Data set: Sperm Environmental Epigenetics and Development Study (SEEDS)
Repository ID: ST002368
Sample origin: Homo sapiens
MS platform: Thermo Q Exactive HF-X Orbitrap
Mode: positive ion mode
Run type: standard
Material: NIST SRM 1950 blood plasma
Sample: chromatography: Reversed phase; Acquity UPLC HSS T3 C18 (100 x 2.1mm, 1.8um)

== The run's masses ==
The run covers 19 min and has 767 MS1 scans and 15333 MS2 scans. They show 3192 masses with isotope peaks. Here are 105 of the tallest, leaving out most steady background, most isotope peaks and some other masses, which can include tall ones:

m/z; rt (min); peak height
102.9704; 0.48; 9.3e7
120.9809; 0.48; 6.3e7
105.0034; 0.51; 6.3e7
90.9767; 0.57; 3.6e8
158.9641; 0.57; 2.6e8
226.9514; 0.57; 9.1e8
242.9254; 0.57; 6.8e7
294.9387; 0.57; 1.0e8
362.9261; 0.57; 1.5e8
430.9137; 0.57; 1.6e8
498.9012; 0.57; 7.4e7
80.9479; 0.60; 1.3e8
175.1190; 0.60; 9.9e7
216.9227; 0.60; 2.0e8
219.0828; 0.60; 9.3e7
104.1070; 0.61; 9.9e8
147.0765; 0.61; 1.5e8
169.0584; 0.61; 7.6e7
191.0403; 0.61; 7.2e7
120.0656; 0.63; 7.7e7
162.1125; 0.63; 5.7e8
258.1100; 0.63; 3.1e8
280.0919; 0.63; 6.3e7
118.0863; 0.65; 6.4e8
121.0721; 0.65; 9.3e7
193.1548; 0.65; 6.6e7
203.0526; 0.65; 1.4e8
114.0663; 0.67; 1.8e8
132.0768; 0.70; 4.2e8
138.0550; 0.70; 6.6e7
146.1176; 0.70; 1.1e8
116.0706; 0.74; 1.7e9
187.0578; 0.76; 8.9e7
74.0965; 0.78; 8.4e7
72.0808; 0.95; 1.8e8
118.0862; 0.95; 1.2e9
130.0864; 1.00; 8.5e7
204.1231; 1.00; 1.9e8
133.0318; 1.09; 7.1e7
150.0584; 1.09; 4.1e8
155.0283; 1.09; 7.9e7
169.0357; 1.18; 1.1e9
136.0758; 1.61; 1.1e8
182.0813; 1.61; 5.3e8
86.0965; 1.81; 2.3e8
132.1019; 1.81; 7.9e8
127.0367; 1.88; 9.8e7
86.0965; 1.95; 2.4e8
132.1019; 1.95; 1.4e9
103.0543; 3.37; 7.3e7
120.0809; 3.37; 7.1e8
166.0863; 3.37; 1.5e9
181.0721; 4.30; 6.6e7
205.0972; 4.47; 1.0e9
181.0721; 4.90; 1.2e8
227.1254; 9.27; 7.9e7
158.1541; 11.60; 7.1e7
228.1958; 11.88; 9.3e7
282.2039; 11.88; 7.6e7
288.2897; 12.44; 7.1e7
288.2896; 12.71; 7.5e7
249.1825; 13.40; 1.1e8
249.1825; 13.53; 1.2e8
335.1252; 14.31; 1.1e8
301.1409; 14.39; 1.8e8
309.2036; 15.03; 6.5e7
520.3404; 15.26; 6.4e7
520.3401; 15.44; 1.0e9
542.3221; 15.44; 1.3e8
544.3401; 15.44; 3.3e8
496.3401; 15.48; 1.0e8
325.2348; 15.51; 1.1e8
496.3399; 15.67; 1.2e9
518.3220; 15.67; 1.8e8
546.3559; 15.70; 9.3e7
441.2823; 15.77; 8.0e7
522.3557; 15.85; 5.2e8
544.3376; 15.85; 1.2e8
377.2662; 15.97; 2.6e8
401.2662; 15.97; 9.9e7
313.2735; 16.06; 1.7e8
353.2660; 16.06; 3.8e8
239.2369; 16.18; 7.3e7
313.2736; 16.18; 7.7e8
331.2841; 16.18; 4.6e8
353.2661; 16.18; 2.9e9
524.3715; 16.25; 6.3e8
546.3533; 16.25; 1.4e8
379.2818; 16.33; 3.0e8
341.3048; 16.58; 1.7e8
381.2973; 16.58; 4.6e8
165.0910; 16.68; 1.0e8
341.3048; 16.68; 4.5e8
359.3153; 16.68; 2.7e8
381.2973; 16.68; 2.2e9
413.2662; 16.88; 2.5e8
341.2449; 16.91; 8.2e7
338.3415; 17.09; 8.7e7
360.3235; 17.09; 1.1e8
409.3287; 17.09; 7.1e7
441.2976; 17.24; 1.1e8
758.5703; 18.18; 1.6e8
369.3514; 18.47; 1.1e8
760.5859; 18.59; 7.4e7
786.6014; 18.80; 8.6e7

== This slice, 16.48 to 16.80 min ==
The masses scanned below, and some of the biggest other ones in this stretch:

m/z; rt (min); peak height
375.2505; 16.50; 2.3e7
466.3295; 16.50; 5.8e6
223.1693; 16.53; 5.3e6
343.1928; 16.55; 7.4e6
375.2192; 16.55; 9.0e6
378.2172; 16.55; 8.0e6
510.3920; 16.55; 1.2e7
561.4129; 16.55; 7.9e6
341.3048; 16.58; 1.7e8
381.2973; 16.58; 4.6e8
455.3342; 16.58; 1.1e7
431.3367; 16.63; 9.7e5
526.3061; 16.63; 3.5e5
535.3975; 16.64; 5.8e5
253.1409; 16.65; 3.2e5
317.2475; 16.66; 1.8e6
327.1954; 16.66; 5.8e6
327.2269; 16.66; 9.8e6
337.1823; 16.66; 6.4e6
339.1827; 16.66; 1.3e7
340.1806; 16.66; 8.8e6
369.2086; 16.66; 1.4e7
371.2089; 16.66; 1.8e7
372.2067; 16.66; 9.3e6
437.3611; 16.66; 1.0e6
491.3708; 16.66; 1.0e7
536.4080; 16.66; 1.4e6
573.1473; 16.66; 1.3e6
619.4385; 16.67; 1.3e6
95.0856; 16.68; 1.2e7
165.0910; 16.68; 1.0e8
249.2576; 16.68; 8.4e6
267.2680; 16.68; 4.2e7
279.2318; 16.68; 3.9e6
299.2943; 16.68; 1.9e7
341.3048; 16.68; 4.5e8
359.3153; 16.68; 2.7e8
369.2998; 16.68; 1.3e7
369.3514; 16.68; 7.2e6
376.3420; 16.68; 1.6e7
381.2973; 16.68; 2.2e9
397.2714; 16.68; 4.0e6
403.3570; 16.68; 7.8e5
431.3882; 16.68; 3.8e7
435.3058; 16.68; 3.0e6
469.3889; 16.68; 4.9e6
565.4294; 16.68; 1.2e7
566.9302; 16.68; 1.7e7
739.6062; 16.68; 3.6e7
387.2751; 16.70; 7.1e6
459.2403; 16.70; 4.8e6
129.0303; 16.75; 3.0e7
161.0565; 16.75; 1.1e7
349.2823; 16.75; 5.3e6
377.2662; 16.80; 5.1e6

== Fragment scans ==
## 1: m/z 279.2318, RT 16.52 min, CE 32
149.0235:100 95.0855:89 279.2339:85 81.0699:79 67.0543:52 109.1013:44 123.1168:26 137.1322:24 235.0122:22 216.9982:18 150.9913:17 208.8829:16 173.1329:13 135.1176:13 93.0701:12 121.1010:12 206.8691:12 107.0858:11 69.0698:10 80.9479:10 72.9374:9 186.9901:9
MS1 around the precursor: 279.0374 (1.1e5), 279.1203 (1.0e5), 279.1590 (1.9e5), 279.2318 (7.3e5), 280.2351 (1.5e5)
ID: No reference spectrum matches. No formula scored well. By mass alone: 123.1168 C9H15+, 109.1013 C8H13+, 95.0855 C7H11+, 81.0699 C6H9+, 67.0543 C5H7+.

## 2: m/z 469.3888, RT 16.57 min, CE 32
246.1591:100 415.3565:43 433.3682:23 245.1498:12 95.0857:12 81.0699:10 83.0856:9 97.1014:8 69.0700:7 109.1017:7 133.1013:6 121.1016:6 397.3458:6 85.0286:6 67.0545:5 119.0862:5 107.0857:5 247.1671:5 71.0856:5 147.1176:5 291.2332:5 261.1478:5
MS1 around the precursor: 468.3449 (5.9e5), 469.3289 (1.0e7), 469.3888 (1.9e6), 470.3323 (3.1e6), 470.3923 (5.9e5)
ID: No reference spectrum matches. No formula scored well. Precursor loses 3 H2O to 415.3565. By mass alone: 97.1014 C7H13+, 95.0857 C7H11+, 83.0856 C6H11+, 81.0699 C6H9+, 69.0700 C5H9+. The spectrum may be mixed.

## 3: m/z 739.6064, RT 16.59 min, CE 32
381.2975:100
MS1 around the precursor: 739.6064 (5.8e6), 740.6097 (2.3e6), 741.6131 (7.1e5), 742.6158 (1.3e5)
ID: Probably MG 18:0, C21H42O4, as [2M+Na]+. This ion alone may not settle the call. (p = 0.76)

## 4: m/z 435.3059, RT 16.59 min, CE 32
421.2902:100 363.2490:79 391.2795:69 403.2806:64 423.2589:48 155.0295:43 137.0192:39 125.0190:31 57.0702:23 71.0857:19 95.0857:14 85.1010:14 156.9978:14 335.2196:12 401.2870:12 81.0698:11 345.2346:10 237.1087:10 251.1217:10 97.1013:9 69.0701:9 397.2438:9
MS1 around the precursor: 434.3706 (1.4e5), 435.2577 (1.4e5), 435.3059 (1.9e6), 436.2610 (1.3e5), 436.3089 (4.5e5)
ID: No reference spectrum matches. Formula candidates: C21H43N2O7+, score 0.40. Precursor loses CH4O to 403.2806. By mass alone: 95.0857 C7H11+, 85.1010 C6H13+, 81.0698 C6H9+, 71.0857 C5H11+, 57.0702 C4H9+.

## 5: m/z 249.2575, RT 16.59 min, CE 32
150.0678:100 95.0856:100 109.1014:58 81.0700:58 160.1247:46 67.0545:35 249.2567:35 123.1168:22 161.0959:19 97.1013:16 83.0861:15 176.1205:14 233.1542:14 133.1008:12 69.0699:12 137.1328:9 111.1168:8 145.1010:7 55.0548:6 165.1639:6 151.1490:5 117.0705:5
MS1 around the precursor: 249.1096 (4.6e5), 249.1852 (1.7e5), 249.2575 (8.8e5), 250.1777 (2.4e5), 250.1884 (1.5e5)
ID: Composition C18H33+; not identified further. (p = 0.98) The spectrum may be mixed.
Candidates for C18H34O [M+H-H2O]+, with the chance of each:
  octadeca-10,12-dien-9-ol, CCCCCC=CC=CC(O)CCCCCCCC 0.13
  octadeca-9,12-dien-8-ol, CCCCCC=CCC=CC(O)CCCCCCC 0.11
  octadeca-8,10-dien-7-ol, CCCCCCCC=CC=CC(O)CCCCCC 0.11
  octadeca-7,9-dien-6-ol, CCCCCCCCC=CC=CC(O)CCCCC 0.05
  other 0.60

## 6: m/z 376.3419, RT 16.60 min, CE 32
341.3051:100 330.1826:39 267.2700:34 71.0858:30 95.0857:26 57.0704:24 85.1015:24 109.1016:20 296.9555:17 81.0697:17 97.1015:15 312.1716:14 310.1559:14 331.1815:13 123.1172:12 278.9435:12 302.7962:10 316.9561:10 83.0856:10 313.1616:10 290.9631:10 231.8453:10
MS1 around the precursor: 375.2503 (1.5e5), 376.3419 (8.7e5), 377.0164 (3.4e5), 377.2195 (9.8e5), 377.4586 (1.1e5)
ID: Appears at about the same time as scan 3, and together they fit one molecule, C21H42O4, as [2M+Na]+ there and [M+NH4]+ here. Probably MG 18:0, C21H42O4, as [M+NH4]+. (p = 0.80)

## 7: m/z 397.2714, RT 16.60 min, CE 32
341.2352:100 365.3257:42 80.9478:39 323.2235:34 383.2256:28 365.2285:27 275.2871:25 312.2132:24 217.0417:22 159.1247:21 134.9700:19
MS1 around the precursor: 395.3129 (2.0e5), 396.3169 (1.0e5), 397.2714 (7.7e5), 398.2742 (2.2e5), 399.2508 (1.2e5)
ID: Elutes with scan 3, and the two masses fit one molecule, C21H42O4, as [2M+Na]+ there and [M+K]+ here. So this ion is probably C21H42KO4+.

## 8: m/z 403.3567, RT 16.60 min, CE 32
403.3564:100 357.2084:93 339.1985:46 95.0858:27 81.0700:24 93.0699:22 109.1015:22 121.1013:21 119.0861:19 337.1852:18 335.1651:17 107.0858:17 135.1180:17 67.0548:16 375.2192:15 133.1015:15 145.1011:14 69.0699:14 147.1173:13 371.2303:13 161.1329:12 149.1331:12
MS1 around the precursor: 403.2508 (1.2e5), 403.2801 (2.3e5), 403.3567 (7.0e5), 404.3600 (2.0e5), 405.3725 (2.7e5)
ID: Best ion formula, uncertain: C27H47O2+. (p = 0.84).
Candidates for C27H46O2 [M+H]+, with the chance of each:
  25-Hydroxycholesterol, CC(CCCC(C)(C)O)C1CCC2C3CC=C4CC(O)CCC4(C)C3CCC12C 0.26
  cholest-5-ene-3beta,24-diol, CC(C)C(O)CCC(C)C1CCC2C3CC=C4CC(O)CCC4(C)C3CCC12C 0.11
  26-hydroxycholesterol, CC(CO)CCCC(C)C1CCC2C3CC=C4CC(O)CCC4(C)C3CCC12C 0.11
  4beta-hydroxy-cholesterol (LMST01010014), CC(C)CCCC(C)C1CCC2C3CC=C4C(O)C(O)CCC4(C)C3CCC12C 0.08
  other 0.44

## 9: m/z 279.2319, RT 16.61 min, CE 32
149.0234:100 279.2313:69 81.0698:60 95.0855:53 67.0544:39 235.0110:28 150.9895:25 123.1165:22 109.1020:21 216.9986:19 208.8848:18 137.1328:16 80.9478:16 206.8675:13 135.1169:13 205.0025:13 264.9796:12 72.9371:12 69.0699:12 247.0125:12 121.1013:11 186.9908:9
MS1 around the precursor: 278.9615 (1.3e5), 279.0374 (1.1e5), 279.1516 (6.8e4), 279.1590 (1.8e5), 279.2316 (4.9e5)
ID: Composition C18H31O2+; not identified further.

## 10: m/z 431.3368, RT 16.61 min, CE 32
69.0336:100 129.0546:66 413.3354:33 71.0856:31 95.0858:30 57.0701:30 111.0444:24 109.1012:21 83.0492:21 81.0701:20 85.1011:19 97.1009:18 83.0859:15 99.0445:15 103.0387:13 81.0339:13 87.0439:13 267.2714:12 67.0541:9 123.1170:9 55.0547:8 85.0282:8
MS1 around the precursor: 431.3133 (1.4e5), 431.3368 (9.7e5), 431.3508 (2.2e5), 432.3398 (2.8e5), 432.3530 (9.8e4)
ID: Composition C24H47O6+; not identified further. (p = 1.00).
Candidates, with the chance of each:
  Sorbitan stearate, CCCCCCCCCCCCCCCCCC(=O)OCC(O)C1OCC(O)C1O as [M+H]+ 0.28
  CCCCCCCCCCCCCCCCCC(=O)OC(CO)C(O)C(O)C(O)CO as [M+H-H2O]+ 0.19
  [(2S,3R,4R,5R)-2,3,4,5,6-pentahydroxyhexyl] octadecanoate, CCCCCCCCCCCCCCCCCC(=O)OCC(O)C(O)C(O)C(O)CO as [M+H-H2O]+ 0.16
  CCCCCCCCCCCCCCCCCC(=O)OC(CO)C1OCC(O)C1O as [M+H]+ 0.06
  CCCCCCCCCCCCCCCCCC(=O)OC1COC(C(O)CO)C1O as [M+H]+ 0.04
  other 0.27

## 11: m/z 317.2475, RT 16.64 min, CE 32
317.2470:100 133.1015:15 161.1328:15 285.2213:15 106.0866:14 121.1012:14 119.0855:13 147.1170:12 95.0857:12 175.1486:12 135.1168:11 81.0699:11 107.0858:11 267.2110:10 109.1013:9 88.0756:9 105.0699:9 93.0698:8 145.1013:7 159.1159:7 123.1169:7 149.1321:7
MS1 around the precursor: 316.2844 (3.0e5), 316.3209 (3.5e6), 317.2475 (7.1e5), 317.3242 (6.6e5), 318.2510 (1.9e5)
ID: Composition C21H33O2+; not identified further. (p = 1.00)

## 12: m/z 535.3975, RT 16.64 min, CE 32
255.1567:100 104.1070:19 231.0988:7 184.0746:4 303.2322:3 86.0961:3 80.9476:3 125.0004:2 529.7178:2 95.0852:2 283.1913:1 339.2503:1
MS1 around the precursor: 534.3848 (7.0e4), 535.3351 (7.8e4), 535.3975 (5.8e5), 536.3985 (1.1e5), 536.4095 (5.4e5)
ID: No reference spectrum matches. No formula scored well. By mass alone: 104.1070 C5H14NO+.

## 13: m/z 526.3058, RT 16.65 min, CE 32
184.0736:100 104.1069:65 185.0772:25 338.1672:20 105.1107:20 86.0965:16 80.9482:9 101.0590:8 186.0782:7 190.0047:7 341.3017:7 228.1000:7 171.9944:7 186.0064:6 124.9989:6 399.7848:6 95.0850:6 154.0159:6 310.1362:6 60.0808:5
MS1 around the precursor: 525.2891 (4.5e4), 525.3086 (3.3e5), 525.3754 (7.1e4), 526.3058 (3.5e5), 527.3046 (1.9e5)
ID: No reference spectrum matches. No formula scored well. By mass alone: 104.1069 C5H14NO+, 86.0965 C5H12N+, 60.0808 C3H10N+.

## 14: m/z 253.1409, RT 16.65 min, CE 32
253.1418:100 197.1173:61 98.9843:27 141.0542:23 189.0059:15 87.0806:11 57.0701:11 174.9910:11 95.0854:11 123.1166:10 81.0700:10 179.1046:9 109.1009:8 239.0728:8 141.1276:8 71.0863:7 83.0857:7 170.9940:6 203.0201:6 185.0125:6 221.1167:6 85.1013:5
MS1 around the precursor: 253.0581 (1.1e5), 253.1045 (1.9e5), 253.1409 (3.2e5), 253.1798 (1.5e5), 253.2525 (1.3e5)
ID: Best ion formula, uncertain: C12H22NaO4+. The call may need more than this one scan. (p = 0.68) The spectrum may be mixed.

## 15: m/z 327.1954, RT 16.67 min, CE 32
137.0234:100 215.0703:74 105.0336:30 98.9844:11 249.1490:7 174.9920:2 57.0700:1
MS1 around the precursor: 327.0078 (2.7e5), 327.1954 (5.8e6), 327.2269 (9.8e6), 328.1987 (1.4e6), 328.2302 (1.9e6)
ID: Octabenzone, CCCCCCCCOc1ccc(C(=O)c2ccccc2)c(O)c1; C21H26O3, [M+H]+. No standard was run. (p = 0.93).
Candidates for C21H26O3 [M+H]+, with the chance of each:
  Octabenzone, CCCCCCCCOc1ccc(C(=O)c2ccccc2)c(O)c1 0.93
  other 0.07

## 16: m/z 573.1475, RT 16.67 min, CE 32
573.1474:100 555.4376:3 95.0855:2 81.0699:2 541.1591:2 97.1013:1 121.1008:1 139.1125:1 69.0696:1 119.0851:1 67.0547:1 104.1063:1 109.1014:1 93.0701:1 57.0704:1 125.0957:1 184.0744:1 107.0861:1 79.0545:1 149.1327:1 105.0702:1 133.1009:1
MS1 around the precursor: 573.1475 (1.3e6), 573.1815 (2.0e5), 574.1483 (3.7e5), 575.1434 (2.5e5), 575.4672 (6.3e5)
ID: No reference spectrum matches. No formula scored well. By mass alone: 121.1008 C9H13+, 97.1013 C7H13+, 95.0855 C7H11+, 81.0699 C6H9+, 69.0696 C5H9+.

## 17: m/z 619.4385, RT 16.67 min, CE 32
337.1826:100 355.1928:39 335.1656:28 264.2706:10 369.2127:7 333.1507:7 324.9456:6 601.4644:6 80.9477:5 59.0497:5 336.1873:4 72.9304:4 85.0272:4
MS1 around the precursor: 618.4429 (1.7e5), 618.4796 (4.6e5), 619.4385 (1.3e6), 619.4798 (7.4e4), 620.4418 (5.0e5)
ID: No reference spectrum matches. No formula scored well. By mass alone: 59.0497 C3H7O+.

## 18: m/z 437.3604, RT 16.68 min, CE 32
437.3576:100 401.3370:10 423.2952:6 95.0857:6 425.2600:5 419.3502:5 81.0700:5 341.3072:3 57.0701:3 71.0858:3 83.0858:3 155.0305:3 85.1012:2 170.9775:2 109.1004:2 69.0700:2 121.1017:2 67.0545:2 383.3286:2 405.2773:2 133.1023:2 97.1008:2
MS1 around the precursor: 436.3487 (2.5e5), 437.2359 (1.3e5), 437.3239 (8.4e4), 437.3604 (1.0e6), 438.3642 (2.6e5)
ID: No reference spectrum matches. No formula scored well. Precursor loses H2O to 419.3502, 3 H2O to 383.3286. By mass alone: 95.0857 C7H11+, 83.0858 C6H11+, 81.0700 C6H9+, 71.0858 C5H11+, 57.0701 C4H9+.

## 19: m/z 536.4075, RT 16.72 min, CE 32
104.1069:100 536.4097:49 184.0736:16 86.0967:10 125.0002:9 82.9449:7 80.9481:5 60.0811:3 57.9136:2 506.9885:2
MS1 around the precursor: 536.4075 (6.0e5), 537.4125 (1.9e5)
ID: Probably LPC O-20:1, C28H58NO6P, as [M+H]+. (p = 0.86)

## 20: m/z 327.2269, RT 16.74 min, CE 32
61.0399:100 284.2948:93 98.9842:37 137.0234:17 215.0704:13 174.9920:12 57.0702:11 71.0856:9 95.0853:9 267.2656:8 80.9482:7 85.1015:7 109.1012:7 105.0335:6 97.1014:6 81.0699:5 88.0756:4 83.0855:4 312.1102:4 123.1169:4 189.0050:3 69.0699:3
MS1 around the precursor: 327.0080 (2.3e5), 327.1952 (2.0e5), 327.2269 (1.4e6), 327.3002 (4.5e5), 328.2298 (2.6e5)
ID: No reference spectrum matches. No formula scored well. By mass alone: 109.1012 C8H13+, 95.0853 C7H11+, 85.1015 C6H13+, 71.0856 C5H11+, 57.0702 C4H9+.

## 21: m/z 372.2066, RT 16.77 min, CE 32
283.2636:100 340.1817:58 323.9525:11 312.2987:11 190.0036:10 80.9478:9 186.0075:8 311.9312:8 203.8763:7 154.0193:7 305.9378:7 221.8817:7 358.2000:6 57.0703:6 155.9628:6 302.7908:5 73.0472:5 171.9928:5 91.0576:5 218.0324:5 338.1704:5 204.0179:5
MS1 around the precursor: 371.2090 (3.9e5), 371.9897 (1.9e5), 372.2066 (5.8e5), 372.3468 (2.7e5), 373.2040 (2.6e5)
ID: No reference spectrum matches. No formula scored well. Precursor loses CH4O to 340.1817. By mass alone: 57.0703 C4H9+.

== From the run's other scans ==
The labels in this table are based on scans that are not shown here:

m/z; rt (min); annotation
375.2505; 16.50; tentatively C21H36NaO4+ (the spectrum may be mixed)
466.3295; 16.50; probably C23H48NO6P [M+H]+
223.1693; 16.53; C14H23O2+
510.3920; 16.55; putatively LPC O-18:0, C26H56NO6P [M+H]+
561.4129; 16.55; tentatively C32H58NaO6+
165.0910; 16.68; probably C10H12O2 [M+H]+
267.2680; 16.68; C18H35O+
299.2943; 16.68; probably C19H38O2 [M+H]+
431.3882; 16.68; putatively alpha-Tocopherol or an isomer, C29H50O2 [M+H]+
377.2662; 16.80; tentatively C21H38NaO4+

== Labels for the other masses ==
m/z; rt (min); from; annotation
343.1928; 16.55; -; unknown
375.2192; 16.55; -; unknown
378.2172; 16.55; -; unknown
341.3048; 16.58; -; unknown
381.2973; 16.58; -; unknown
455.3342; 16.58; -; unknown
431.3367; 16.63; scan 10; C24H47O6+
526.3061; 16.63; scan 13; unknown
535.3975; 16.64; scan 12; unknown
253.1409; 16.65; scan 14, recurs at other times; tentatively C12H22NaO4+ (the spectrum may be mixed) (perhaps background, or a peak's tail)
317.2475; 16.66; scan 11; C21H33O2+
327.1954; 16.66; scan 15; Octabenzone, C21H26O3 [M+H]+, usually a lab contaminant
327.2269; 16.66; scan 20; unknown
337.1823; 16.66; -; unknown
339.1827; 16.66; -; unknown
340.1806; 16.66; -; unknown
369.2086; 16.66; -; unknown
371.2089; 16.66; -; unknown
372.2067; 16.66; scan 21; unknown
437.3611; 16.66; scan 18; unknown
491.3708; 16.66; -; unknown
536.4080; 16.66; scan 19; likely LPC O-20:1, C28H58NO6P [M+H]+
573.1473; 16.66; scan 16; unknown
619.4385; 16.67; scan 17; unknown
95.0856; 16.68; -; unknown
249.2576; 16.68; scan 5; C18H33+ (the spectrum may be mixed)
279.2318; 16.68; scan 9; probably C18H31O2+
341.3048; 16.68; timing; probably [M+H-H2O]+ of the molecule that gives 376.3420 (likely MG 18:0)
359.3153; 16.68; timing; probably [M+H]+ of the molecule that gives 376.3420 (likely MG 18:0)
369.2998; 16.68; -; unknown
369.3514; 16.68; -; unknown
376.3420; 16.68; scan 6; likely MG 18:0, C21H42O4 [M+NH4]+
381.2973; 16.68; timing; probably [M+Na]+ of the molecule that gives 376.3420 (likely MG 18:0)
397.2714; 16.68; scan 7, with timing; probably [M+K]+ of the molecule that gives 376.3420 (likely MG 18:0)
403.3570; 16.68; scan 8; tentatively C27H47O2+
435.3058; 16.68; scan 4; unknown
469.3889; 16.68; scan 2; unknown
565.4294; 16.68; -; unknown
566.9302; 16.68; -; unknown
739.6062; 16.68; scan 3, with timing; probably [2M+Na]+ of the molecule that gives 376.3420 (likely MG 18:0)
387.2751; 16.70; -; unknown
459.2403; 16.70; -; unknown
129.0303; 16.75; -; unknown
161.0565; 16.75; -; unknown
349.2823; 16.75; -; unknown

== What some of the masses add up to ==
- At 16.68 min, 6 masses probably come from one molecule, likely MG 18:0 (C21H42O4): 376.3420 [M+NH4]+, 359.3153 [M+H]+, 381.2973 [M+Na]+, 397.2714 [M+K]+, 341.3048 [M+H-H2O]+ and 739.6062 [2M+Na]+.